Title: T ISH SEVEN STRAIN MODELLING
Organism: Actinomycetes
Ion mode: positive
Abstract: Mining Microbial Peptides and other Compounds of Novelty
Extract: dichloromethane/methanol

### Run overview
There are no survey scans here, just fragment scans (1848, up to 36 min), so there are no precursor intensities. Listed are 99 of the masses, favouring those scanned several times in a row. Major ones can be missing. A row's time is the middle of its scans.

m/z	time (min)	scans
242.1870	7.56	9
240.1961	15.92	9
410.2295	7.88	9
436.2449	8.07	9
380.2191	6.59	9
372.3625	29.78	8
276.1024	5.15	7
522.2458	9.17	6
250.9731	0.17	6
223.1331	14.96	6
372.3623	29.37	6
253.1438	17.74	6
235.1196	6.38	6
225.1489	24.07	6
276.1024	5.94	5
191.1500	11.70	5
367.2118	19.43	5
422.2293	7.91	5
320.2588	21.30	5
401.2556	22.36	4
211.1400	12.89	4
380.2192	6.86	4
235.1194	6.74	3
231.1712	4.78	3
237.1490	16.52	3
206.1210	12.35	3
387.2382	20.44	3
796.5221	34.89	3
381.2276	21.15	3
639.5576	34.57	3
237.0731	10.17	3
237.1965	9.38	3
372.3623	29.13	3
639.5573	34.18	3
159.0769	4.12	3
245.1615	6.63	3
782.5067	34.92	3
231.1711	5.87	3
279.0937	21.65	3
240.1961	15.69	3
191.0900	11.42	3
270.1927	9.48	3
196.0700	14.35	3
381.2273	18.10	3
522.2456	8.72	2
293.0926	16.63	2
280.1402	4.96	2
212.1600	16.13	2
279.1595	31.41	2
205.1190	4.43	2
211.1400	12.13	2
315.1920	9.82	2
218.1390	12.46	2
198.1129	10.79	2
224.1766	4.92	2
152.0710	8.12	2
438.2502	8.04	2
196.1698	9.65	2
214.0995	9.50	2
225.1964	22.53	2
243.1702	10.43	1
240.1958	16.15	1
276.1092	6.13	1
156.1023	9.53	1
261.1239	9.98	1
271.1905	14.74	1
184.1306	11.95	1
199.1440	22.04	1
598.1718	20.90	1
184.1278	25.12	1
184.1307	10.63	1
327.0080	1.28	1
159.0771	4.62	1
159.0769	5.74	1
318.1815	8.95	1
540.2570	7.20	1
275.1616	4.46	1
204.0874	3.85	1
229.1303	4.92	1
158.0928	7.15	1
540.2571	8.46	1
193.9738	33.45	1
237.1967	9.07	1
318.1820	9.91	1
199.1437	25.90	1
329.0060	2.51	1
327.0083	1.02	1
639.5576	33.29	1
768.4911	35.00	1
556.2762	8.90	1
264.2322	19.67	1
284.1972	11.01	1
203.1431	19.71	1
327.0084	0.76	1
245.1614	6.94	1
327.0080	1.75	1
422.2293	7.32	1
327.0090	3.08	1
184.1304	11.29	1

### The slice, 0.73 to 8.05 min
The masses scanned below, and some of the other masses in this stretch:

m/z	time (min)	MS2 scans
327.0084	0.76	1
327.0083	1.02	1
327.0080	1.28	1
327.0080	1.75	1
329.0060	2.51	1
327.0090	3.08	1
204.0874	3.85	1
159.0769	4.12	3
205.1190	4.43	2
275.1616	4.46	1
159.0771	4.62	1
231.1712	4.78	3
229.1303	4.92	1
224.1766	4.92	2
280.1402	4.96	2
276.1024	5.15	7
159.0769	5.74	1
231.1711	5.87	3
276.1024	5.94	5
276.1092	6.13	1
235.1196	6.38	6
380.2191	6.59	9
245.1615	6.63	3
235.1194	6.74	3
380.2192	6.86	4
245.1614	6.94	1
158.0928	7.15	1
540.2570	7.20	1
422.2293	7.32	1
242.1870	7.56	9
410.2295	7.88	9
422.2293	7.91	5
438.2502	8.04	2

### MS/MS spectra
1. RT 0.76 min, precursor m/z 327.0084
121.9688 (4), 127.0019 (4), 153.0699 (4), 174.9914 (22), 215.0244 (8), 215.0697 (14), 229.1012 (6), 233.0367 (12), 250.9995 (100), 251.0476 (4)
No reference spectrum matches. Ranked ion formulas (unconfirmed): C7H16KN2O6S2+, score 0.09.

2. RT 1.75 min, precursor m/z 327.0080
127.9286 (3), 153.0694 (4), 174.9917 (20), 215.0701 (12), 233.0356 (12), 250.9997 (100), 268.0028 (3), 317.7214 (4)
Best ion formula, uncertain: C9H19Cl3O4P+.

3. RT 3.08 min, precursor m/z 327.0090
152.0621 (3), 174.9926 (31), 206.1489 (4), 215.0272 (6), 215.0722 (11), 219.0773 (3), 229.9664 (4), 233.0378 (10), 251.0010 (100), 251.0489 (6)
Best ion formula, uncertain: C9H19Cl3O4P+.

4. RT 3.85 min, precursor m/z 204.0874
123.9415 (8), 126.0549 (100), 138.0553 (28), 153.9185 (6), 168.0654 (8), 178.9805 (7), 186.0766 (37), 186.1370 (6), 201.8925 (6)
C8H14NO5+; most likely C8H13NO5 as [M+H]+. No structure assigned. (p = 0.70).
Ranked candidates:
- 17% N-Acetyl-D-Mannosamine, CC(=O)NC(C=O)C(O)C(O)C(O)CO as [M+H-H2O]+
- 16% N-acetylglucosamine, CC(=O)NC1C(O)OC(CO)C(O)C1O as [M+H-H2O]+
- 10% CC(=O)NC1C2OCC(O2)C(O)C1O as [M+H]+
- 57% other
Fragment ions:
- 126.0549 C6H8NO2+ loss of C2H6O3
- 138.0553 C7H8NO2+
- 168.0654 C8H10NO3+ loss of 2 H2O
- 186.0766 C8H12NO4+ loss of H2O

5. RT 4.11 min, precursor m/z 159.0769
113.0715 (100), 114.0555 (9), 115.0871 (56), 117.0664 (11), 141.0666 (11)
C6H11N2O3+; most likely C6H10N2O3 as [M+H]+. No structure assigned. (p = 0.70). Likely class: Carboxylic acids and derivatives.
Fragment ions:
- 113.0715 C5H9N2O+ loss of CH2O2
- 114.0555 C5H8NO2+ loss of CH3NO
- 115.0871 C5H11N2O+ loss of CO2
- 117.0664 C4H9N2O2+ loss of C2H2O
- 141.0666 C6H9N2O2+ loss of H2O

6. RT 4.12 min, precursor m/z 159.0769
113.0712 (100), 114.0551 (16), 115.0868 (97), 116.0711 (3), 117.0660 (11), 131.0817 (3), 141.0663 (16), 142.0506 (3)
C6H11N2O3+; most likely C6H10N2O3 as [M+H]+. No structure assigned. (p = 0.89).
Fragment ions:
- 113.0712 C5H9N2O+ loss of CH2O2
- 114.0551 C5H8NO2+ loss of CH3NO
- 115.0868 C5H11N2O+ loss of CO2
- 117.0660 C4H9N2O2+ loss of C2H2O
- 141.0663 C6H9N2O2+ loss of H2O

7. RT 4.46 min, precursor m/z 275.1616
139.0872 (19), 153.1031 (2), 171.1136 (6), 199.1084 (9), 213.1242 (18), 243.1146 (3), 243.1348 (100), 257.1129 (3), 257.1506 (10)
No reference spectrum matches. Ranked ion formulas (unconfirmed): C12H23N2O5+, score 0.65; C13H19N6O+, score 0.19; C15H24NaO3+, score 0.12. The first would be C12H22N2O5 as [M+H]+. Assuming C12H23N2O5+: fragments: 257.1506 C12H21N2O4+, 243.1348 C11H19N2O4+, 213.1242 C10H17N2O3+, 199.1084 C9H15N2O3+, 171.1136 C8H15N2O2+, 139.0872 C7H11N2O+. Neutral losses: CH4O to 243.1348.

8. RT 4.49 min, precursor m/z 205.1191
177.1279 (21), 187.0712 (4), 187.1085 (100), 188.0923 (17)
The ion is C8H17N2O4+. (p = 0.98).
Fragment ions:
- 187.1085 C8H15N2O3+ loss of H2O
- 188.0923 C8H14NO4+ loss of NH3

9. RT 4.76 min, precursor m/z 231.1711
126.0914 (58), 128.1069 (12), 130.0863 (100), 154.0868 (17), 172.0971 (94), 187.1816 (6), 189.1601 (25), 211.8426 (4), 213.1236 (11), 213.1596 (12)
C11H23N2O3+; most likely C11H22N2O3 as [M+H]+. No structure assigned. (p = 0.85). Likely class: Carboxylic acids and derivatives.
Ranked candidates for C11H22N2O3 [M+H]+:
- 8% 2-acetamido-6-(propylamino)hexanoic acid, CCCNCCCCC(NC(C)=O)C(=O)O
- 3% 2-acetamido-6-(propan-2-ylamino)hexanoic acid, CC(=O)NC(CCCCNC(C)C)C(=O)O
- 89% other
Fragment ions:
- 126.0914 C7H12NO+ loss of C4H11NO2
- 128.1069 C7H14NO+ loss of C4H9NO2
- 154.0868 C8H12NO2+
- 172.0971 C8H14NO3+ loss of C3H9N
- 187.1816 C10H23N2O+ loss of CO2
- 189.1601 C9H21N2O2+ loss of C2H2O
- 213.1596 C11H21N2O2+ loss of H2O

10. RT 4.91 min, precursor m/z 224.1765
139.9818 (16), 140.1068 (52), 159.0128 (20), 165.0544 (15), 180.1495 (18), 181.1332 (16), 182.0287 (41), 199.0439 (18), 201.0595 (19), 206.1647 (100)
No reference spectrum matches. No confident formula. Neutral losses: H2O to 206.1647.

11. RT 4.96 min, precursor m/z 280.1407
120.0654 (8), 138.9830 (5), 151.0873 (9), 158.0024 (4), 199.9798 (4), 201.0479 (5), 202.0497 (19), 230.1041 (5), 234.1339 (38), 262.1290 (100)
Best ion formula, uncertain: C12H18N5O3+. (p = 0.57).
Fragment ions:
- 120.0654 C4H10NO3+ loss of C8H8N4
- 151.0873 C8H11N2O+ loss of C4H7N3O2
- 230.1041 C11H12N5O+
- 234.1339 C11H16N5O+ loss of CH2O2
- 262.1290 C12H16N5O2+ loss of H2O

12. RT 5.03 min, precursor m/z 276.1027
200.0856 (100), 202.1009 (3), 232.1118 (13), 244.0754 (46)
C15H15FNO3+; most likely C15H14FNO3 as [M+H]+. No structure assigned. (p = 0.92).
Ranked candidates for C15H14FNO3 [M+H]+:
- 9% COC1CCc2nc3ccc(F)cc3c(C(=O)O)c2C1
- 5% COC(=O)c1cnc(C)cc1-c1cc(CO)ccc1F
- 4% COC1CCc2nc3c(F)cccc3c(C(=O)O)c2C1
- 4% COC1CCc2nc3cc(F)ccc3c(C(=O)O)c2C1
- 78% other
Fragment ions:
- 200.0856 C13H11FN+ loss of C2H4O3
- 232.1118 C14H15FNO+ loss of CO2
- 244.0754 C14H11FNO2+ loss of CH4O

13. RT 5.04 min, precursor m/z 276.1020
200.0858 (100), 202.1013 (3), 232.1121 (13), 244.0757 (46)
C15H15FNO3+; most likely C15H14FNO3 as [M+H]+. No structure assigned. (p = 0.89).
Ranked candidates for C15H14FNO3 [M+H]+:
- 10% COC1CCc2nc3ccc(F)cc3c(C(=O)O)c2C1
- 5% COC(=O)c1cnc(C)cc1-c1cc(CO)ccc1F
- 4% COC1CCc2nc3cc(F)ccc3c(C(=O)O)c2C1
- 4% COC1CCc2nc3c(F)cccc3c(C(=O)O)c2C1
- 77% other
Fragment ions:
- 200.0858 C13H11FN+ loss of C2H4O3
- 232.1121 C14H15FNO+ loss of CO2
- 244.0757 C14H11FNO2+ loss of CH4O

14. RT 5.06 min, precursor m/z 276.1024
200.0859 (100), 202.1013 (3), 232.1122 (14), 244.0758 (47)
C15H15FNO3+; most likely C15H14FNO3 as [M+H]+. No structure assigned. (p = 0.92).
Ranked candidates for C15H14FNO3 [M+H]+:
- 10% COC1CCc2nc3ccc(F)cc3c(C(=O)O)c2C1
- 5% COC(=O)c1cnc(C)cc1-c1cc(CO)ccc1F
- 4% COC1CCc2nc3cc(F)ccc3c(C(=O)O)c2C1
- 4% COC1CCc2nc3c(F)cccc3c(C(=O)O)c2C1
- 77% other
Fragment ions:
- 200.0859 C13H11FN+ loss of C2H4O3
- 232.1122 C14H15FNO+ loss of CO2
- 244.0758 C14H11FNO2+ loss of CH4O

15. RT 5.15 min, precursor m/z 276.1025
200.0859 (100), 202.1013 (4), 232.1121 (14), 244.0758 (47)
C15H15FNO3+; most likely C15H14FNO3 as [M+H]+. No structure assigned. (p = 0.92).
Ranked candidates for C15H14FNO3 [M+H]+:
- 10% COC1CCc2nc3ccc(F)cc3c(C(=O)O)c2C1
- 5% COC(=O)c1cnc(C)cc1-c1cc(CO)ccc1F
- 4% COC1CCc2nc3c(F)cccc3c(C(=O)O)c2C1
- 4% COC1CCc2nc3cc(F)ccc3c(C(=O)O)c2C1
- 77% other
Fragment ions:
- 200.0859 C13H11FN+ loss of C2H4O3
- 232.1121 C14H15FNO+ loss of CO2
- 244.0758 C14H11FNO2+ loss of CH4O

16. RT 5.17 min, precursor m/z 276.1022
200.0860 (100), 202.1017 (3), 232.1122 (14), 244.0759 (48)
C15H15FNO3+; most likely C15H14FNO3 as [M+H]+. No structure assigned. (p = 0.92).
Ranked candidates for C15H14FNO3 [M+H]+:
- 10% COC1CCc2nc3ccc(F)cc3c(C(=O)O)c2C1
- 5% COC(=O)c1cnc(C)cc1-c1cc(CO)ccc1F
- 4% COC1CCc2nc3cc(F)ccc3c(C(=O)O)c2C1
- 4% COC1CCc2nc3c(F)cccc3c(C(=O)O)c2C1
- 77% other
Fragment ions:
- 200.0860 C13H11FN+ loss of C2H4O3
- 232.1122 C14H15FNO+ loss of CO2
- 244.0759 C14H11FNO2+ loss of CH4O

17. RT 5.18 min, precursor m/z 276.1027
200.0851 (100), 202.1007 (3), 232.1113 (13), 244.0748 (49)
C15H15FNO3+; most likely C15H14FNO3 as [M+H]+. No structure assigned. (p = 0.92).
Ranked candidates for C15H14FNO3 [M+H]+:
- 10% COC1CCc2nc3ccc(F)cc3c(C(=O)O)c2C1
- 5% COC(=O)c1cnc(C)cc1-c1cc(CO)ccc1F
- 4% COC1CCc2nc3cc(F)ccc3c(C(=O)O)c2C1
- 4% COC1CCc2nc3c(F)cccc3c(C(=O)O)c2C1
- 77% other
Fragment ions:
- 200.0851 C13H11FN+ loss of C2H4O3
- 232.1113 C14H15FNO+ loss of CO2
- 244.0748 C14H11FNO2+ loss of CH4O

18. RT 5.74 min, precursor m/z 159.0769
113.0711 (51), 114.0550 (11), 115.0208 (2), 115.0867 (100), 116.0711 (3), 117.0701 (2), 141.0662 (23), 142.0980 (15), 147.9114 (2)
C6H11N2O3+; most likely C6H10N2O3 as [M+H]+. No structure assigned. (p = 0.88).
Fragment ions:
- 113.0711 C5H9N2O+ loss of CH2O2
- 114.0550 C5H8NO2+ loss of CH3NO
- 115.0867 C5H11N2O+ loss of CO2
- 141.0662 C6H9N2O2+ loss of H2O

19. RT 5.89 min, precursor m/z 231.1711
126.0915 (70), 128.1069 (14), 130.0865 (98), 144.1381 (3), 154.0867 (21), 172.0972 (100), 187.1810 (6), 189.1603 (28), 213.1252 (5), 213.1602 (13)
C11H23N2O3+; most likely C11H22N2O3 as [M+H]+. No structure assigned. (p = 0.85). Likely class: Carboxylic acids and derivatives.
Ranked candidates for C11H22N2O3 [M+H]+:
- 8% 2-acetamido-6-(propylamino)hexanoic acid, CCCNCCCCC(NC(C)=O)C(=O)O
- 3% 2-acetamido-6-(propan-2-ylamino)hexanoic acid, CC(=O)NC(CCCCNC(C)C)C(=O)O
- 89% other
Fragment ions:
- 126.0915 C7H12NO+ loss of C4H11NO2
- 128.1069 C7H14NO+ loss of C4H9NO2
- 154.0867 C8H12NO2+
- 172.0972 C8H14NO3+ loss of C3H9N
- 187.1810 C10H23N2O+ loss of CO2
- 189.1603 C9H21N2O2+ loss of C2H2O
- 213.1602 C11H21N2O2+ loss of H2O

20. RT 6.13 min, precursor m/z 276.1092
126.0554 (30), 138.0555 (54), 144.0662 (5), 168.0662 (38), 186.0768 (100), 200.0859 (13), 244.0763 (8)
[M+H-H2O]+ of C11H19NO8; probably N-Acetylmuramic Acid, CC(=O)NC1C(O)OC(CO)C(O)C1OC(C)C(=O)O or a near isomer. (p = 0.77). Likely class: Organooxygen compounds.
Ranked candidates:
- 36% N-Acetylmuramic Acid, CC(=O)NC1C(O)OC(CO)C(O)C1OC(C)C(=O)O as [M+H-H2O]+
- 13% CC(O)=NC1C2OCC(O2)C(O)C1OC(C)C(=O)O as [M+H]+
- 51% other
Fragment ions:
- 126.0554 C6H8NO2+ loss of C5H10O5
- 138.0555 C7H8NO2+ loss of C4H10O5
- 144.0662 C6H10NO3+ loss of C5H8O4
- 168.0662 C8H10NO3+ loss of C3H8O4
- 186.0768 C8H12NO4+ loss of C3H6O3

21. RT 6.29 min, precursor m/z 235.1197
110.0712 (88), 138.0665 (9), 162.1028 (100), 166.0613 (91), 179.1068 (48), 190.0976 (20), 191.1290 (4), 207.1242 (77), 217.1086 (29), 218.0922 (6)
Formula C11H14N4O2, ion [M+H]+. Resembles Cyclo(his-pro) (O=C1NC(Cc2cnc[nH]2)C(=O)N2CCCC12) but not peak for peak; possibly an isomer.
Fragment ions:
- 110.0712 C5H8N3+ loss of C6H7NO2
- 138.0665 C6H8N3O+ loss of C5H7NO
- 162.1028 C9H12N3+ loss of C2H3NO2
- 166.0613 C7H8N3O2+ loss of C4H7N
- 190.0976 C10H12N3O+ loss of CH3NO
- 207.1242 C10H15N4O+ loss of CO
- 217.1086 C11H13N4O+ loss of H2O

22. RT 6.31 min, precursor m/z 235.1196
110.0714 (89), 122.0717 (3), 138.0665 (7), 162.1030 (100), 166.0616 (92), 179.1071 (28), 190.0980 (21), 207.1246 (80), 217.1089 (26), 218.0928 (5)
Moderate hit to Cyclo(his-pro), O=C1NC(Cc2cnc[nH]2)C(=O)N2CCCC12; C11H14N4O2 as [M+H]+. The formula is firmer than the structure. Compound class: Carboxylic acids and derivatives.
Fragment ions:
- 110.0714 C5H8N3+ loss of C6H7NO2
- 138.0665 C6H8N3O+ loss of C5H7NO
- 162.1030 C9H12N3+ loss of C2H3NO2
- 166.0616 C7H8N3O2+ loss of C4H7N
- 190.0980 C10H12N3O+ loss of CH3NO
- 207.1246 C10H15N4O+ loss of CO
- 217.1089 C11H13N4O+ loss of H2O

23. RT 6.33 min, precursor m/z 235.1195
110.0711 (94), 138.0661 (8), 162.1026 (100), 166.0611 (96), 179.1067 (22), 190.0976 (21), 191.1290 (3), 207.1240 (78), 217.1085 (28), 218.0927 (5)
Formula C11H14N4O2, ion [M+H]+. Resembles Cyclo(his-pro) (O=C1NC(Cc2cnc[nH]2)C(=O)N2CCCC12) but not peak for peak; possibly an isomer. Belongs to Organic acids and derivatives > Carboxylic acids and derivatives.
Fragment ions:
- 110.0711 C5H8N3+ loss of C6H7NO2
- 138.0661 C6H8N3O+ loss of C5H7NO
- 162.1026 C9H12N3+ loss of C2H3NO2
- 166.0611 C7H8N3O2+ loss of C4H7N
- 190.0976 C10H12N3O+ loss of CH3NO
- 207.1240 C10H15N4O+ loss of CO
- 217.1085 C11H13N4O+ loss of H2O

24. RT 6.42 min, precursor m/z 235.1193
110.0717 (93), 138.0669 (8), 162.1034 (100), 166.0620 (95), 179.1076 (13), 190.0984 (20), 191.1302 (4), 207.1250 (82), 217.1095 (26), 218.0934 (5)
Formula C11H14N4O2, ion [M+H]+. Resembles Cyclo(his-pro) (O=C1NC(Cc2cnc[nH]2)C(=O)N2CCCC12) but not peak for peak; possibly an isomer.
Fragment ions:
- 110.0717 C5H8N3+ loss of C6H7NO2
- 166.0620 C7H8N3O2+ loss of C4H7N
- 190.0984 C10H12N3O+ loss of CH3NO
- 207.1250 C10H15N4O+ loss of CO
- 217.1095 C11H13N4O+ loss of H2O

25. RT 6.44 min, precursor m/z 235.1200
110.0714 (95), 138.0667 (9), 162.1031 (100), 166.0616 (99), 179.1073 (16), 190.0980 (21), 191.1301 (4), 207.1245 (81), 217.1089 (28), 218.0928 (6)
Level 3: C11H14N4O2 | [M+H]+ | Cyclo(his-pro) or isomer | O=C1NC(Cc2cnc[nH]2)C(=O)N2CCCC12.
Fragment ions:
- 110.0714 C5H8N3+ loss of C6H7NO2
- 138.0667 C6H8N3O+ loss of C5H7NO
- 162.1031 C9H12N3+ loss of C2H3NO2
- 166.0616 C7H8N3O2+ loss of C4H7N
- 190.0980 C10H12N3O+ loss of CH3NO
- 207.1245 C10H15N4O+ loss of CO
- 217.1089 C11H13N4O+ loss of H2O

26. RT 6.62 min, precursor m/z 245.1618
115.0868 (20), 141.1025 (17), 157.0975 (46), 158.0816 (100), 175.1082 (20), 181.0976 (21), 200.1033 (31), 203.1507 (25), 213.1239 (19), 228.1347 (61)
C10H21N4O3+; most likely C10H20N4O3 as [M+H]+. No structure assigned. (p = 0.95). Likely class: Carboxylic acids and derivatives.
Fragment ions:
- 115.0868 C5H11N2O+ loss of C5H10N2O2
- 141.1025 C7H13N2O+ loss of C3H8N2O2
- 157.0975 C7H13N2O2+ loss of C3H8N2O
- 158.0816 C7H12NO3+ loss of C3H9N3
- 175.1082 C7H15N2O3+ loss of C3H6N2
- 181.0976 C9H13N2O2+
- 200.1033 C8H14N3O3+ loss of C2H7N
- 203.1507 C8H19N4O2+ loss of C2H2O
- 228.1347 C10H18N3O3+ loss of NH3

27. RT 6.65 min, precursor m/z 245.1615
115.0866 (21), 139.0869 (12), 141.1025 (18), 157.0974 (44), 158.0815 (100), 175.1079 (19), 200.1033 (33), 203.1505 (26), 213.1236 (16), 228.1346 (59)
C10H21N4O3+; most likely C10H20N4O3 as [M+H]+. No structure assigned. (p = 0.95). Likely class: Carboxylic acids and derivatives.
Fragment ions:
- 115.0866 C5H11N2O+ loss of C5H10N2O2
- 139.0869 C7H11N2O+ loss of C3H10N2O2
- 141.1025 C7H13N2O+ loss of C3H8N2O2
- 157.0974 C7H13N2O2+ loss of C3H8N2O
- 158.0815 C7H12NO3+ loss of C3H9N3
- 175.1079 C7H15N2O3+ loss of C3H6N2
- 200.1033 C8H14N3O3+ loss of C2H7N
- 203.1505 C8H19N4O2+ loss of C2H2O
- 228.1346 C10H18N3O3+ loss of NH3

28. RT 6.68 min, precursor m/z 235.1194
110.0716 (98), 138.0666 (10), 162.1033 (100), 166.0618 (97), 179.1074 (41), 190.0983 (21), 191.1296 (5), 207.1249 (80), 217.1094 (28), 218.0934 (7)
Tentative: Cyclo(his-pro) (C11H14N4O2, [M+H]+), N1C(=O)C2CCCN2C(=O)C1Cc1cnc[nH]1, or a close isomer.
Fragment ions:
- 110.0716 C5H8N3+ loss of C6H7NO2
- 138.0666 C6H8N3O+ loss of C5H7NO
- 166.0618 C7H8N3O2+ loss of C4H7N
- 190.0983 C10H12N3O+ loss of CH3NO
- 207.1249 C10H15N4O+ loss of CO
- 217.1094 C11H13N4O+ loss of H2O

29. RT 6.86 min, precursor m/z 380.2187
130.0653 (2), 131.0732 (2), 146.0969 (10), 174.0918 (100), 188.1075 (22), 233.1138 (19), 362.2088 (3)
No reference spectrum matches. Ranked ion formulas (unconfirmed): C19H30N3O5+, score 0.40. Fragments with one fitting formula: 146.0969 C10H12N+.

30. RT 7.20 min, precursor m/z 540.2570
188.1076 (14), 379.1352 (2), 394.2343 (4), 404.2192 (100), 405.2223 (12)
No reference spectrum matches. Ranked ion formulas (unconfirmed): C28H39NNaO8+, score 0.10.

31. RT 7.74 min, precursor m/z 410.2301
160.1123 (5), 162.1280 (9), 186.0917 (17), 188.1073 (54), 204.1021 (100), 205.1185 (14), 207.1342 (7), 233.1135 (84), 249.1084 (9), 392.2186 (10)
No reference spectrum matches. Ranked ion formulas (unconfirmed): C20H32N3O6+, score 0.18. Neutral losses: H2O to 392.2186. Fragments with one fitting formula: 162.1280 C11H16N+.

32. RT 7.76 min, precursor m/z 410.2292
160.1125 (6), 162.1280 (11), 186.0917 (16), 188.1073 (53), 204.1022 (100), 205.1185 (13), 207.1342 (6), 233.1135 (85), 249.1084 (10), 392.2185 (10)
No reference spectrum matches. Ranked ion formulas (unconfirmed): C20H32N3O6+, score 0.45. Fragments with one fitting formula: 162.1280 C11H16N+, 160.1125 C11H14N+.

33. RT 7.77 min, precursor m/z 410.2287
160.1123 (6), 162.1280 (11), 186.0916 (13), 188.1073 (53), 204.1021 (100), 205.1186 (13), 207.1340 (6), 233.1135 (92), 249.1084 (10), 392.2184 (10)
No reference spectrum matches. Ranked ion formulas (unconfirmed): C20H32N3O6+, score 0.49. Neutral losses: H2O to 392.2184. Fragments with one fitting formula: 162.1280 C11H16N+, 160.1123 C11H14N+.

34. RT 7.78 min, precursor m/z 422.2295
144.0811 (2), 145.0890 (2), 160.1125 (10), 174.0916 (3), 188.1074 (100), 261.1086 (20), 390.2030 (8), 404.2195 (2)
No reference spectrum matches. Ranked ion formulas (unconfirmed): C19H37NO7P+, score 0.76; C21H32N3O6+, score 0.15. The first would be C19H36NO7P as [M+H]+. Assuming C19H37NO7P+: fragments: 390.2030 C18H33NO6P+, 261.1086 C8H22O7P+, 188.1074 C12H14NO+, 160.1125 C11H14N+.

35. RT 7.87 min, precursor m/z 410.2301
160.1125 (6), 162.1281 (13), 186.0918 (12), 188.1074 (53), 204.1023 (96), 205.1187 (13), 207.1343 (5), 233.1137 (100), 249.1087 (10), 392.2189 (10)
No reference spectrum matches. Ranked ion formulas (unconfirmed): C20H32N3O6+, score 0.13. Neutral losses: H2O to 392.2189. Fragments with one fitting formula: 162.1281 C11H16N+, 160.1125 C11H14N+.

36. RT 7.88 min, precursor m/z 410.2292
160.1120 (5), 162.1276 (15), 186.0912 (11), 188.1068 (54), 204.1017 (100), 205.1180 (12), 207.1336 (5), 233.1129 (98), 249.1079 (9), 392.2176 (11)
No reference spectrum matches. Ranked ion formulas (unconfirmed): C20H32N3O6+, score 0.38. Neutral losses: H2O to 392.2176. Fragments with one fitting formula: 162.1276 C11H16N+, 160.1120 C11H14N+.

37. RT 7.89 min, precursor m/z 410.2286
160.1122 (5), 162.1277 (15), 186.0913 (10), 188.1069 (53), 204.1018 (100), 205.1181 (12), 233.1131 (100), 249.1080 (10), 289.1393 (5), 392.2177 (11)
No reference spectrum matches. Ranked ion formulas (unconfirmed): C20H32N3O6+, score 0.47. Neutral losses: H2O to 392.2177. Fragments with one fitting formula: 162.1277 C11H16N+, 160.1122 C11H14N+.

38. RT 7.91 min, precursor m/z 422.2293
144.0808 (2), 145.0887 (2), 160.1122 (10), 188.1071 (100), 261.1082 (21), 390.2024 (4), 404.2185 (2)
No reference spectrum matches. Ranked ion formulas (unconfirmed): C19H37NO7P+, score 0.64; C21H32N3O6+, score 0.29. The first would be C19H36NO7P as [M+H]+. Assuming C19H37NO7P+: assigned product ions: 261.1082 C8H22O7P+, 188.1071 C12H14NO+, 160.1122 C11H14N+.

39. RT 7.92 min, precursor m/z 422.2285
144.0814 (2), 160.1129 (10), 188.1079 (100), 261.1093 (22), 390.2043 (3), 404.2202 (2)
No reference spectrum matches. Ranked ion formulas (unconfirmed): C19H37NO7P+, score 0.57; C21H32N3O6+, score 0.37. The first would be C19H36NO7P as [M+H]+. Assuming C19H37NO7P+: assigned product ions: 261.1093 C8H22O7P+, 188.1079 C12H14NO+, 160.1129 C11H14N+.

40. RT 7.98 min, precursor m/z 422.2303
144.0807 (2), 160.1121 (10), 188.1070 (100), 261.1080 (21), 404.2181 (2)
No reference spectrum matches. Ranked ion formulas (unconfirmed): C19H37NO7P+, score 0.80. The first would be C19H36NO7P as [M+H]+. Assuming C19H37NO7P+: fragment formulas: 261.1080 C8H22O7P+, 188.1070 C12H14NO+, 160.1121 C11H14N+.

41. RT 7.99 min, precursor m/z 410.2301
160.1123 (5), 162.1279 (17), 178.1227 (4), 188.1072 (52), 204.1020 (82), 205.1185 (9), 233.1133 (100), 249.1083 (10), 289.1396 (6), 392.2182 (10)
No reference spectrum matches. Ranked ion formulas (unconfirmed): C20H32N3O6+, score 0.17. Neutral losses: H2O to 392.2182. Fragments with one fitting formula: 162.1279 C11H16N+, 160.1123 C11H14N+.

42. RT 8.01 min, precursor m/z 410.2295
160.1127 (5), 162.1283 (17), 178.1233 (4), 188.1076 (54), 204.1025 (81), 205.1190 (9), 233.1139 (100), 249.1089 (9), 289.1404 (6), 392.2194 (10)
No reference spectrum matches. Ranked ion formulas (unconfirmed): C20H32N3O6+, score 0.21. Fragments with one fitting formula: 162.1283 C11H16N+, 160.1127 C11H14N+.

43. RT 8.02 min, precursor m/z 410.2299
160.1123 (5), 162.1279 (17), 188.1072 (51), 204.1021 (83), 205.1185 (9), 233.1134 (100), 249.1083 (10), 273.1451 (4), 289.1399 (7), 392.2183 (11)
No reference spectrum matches. Ranked ion formulas (unconfirmed): C20H32N3O6+, score 0.24. Neutral losses: H2O to 392.2183. Fragments with one fitting formula: 162.1279 C11H16N+, 160.1123 C11H14N+.

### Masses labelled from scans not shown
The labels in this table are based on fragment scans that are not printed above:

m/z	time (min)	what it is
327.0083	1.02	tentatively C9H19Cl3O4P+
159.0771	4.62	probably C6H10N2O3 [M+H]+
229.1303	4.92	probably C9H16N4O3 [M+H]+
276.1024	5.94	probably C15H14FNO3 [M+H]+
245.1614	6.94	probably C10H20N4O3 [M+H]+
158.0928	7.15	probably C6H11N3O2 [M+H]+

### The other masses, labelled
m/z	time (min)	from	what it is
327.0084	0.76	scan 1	unknown
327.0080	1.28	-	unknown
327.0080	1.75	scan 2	tentatively C9H19Cl3O4P+
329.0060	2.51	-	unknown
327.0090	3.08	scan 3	tentatively C9H19Cl3O4P+
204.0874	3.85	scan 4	probably C8H13NO5 [M+H]+
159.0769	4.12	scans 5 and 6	probably C6H10N2O3 [M+H]+
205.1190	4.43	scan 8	C8H17N2O4+
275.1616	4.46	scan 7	unknown
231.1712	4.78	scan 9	probably C11H22N2O3 [M+H]+
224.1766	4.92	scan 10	unknown
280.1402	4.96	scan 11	tentatively C12H18N5O3+
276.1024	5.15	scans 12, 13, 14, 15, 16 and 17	probably C15H14FNO3 [M+H]+
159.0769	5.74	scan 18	probably C6H10N2O3 [M+H]+
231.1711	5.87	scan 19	probably C11H22N2O3 [M+H]+
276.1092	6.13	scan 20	likely N-Acetylmuramic Acid or an isomer, C11H19NO8 [M+H-H2O]+
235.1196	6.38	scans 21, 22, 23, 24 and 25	tentatively Cyclo(his-pro) or an isomer, C11H14N4O2 [M+H]+
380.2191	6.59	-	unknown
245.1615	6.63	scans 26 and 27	probably C10H20N4O3 [M+H]+
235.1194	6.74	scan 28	tentatively Cyclo(his-pro) or an isomer, C11H14N4O2 [M+H]+
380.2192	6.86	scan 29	unknown
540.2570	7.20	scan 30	unknown
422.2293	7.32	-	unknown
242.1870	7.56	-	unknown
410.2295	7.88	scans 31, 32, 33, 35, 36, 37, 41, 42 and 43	unknown
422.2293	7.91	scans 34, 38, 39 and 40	unknown
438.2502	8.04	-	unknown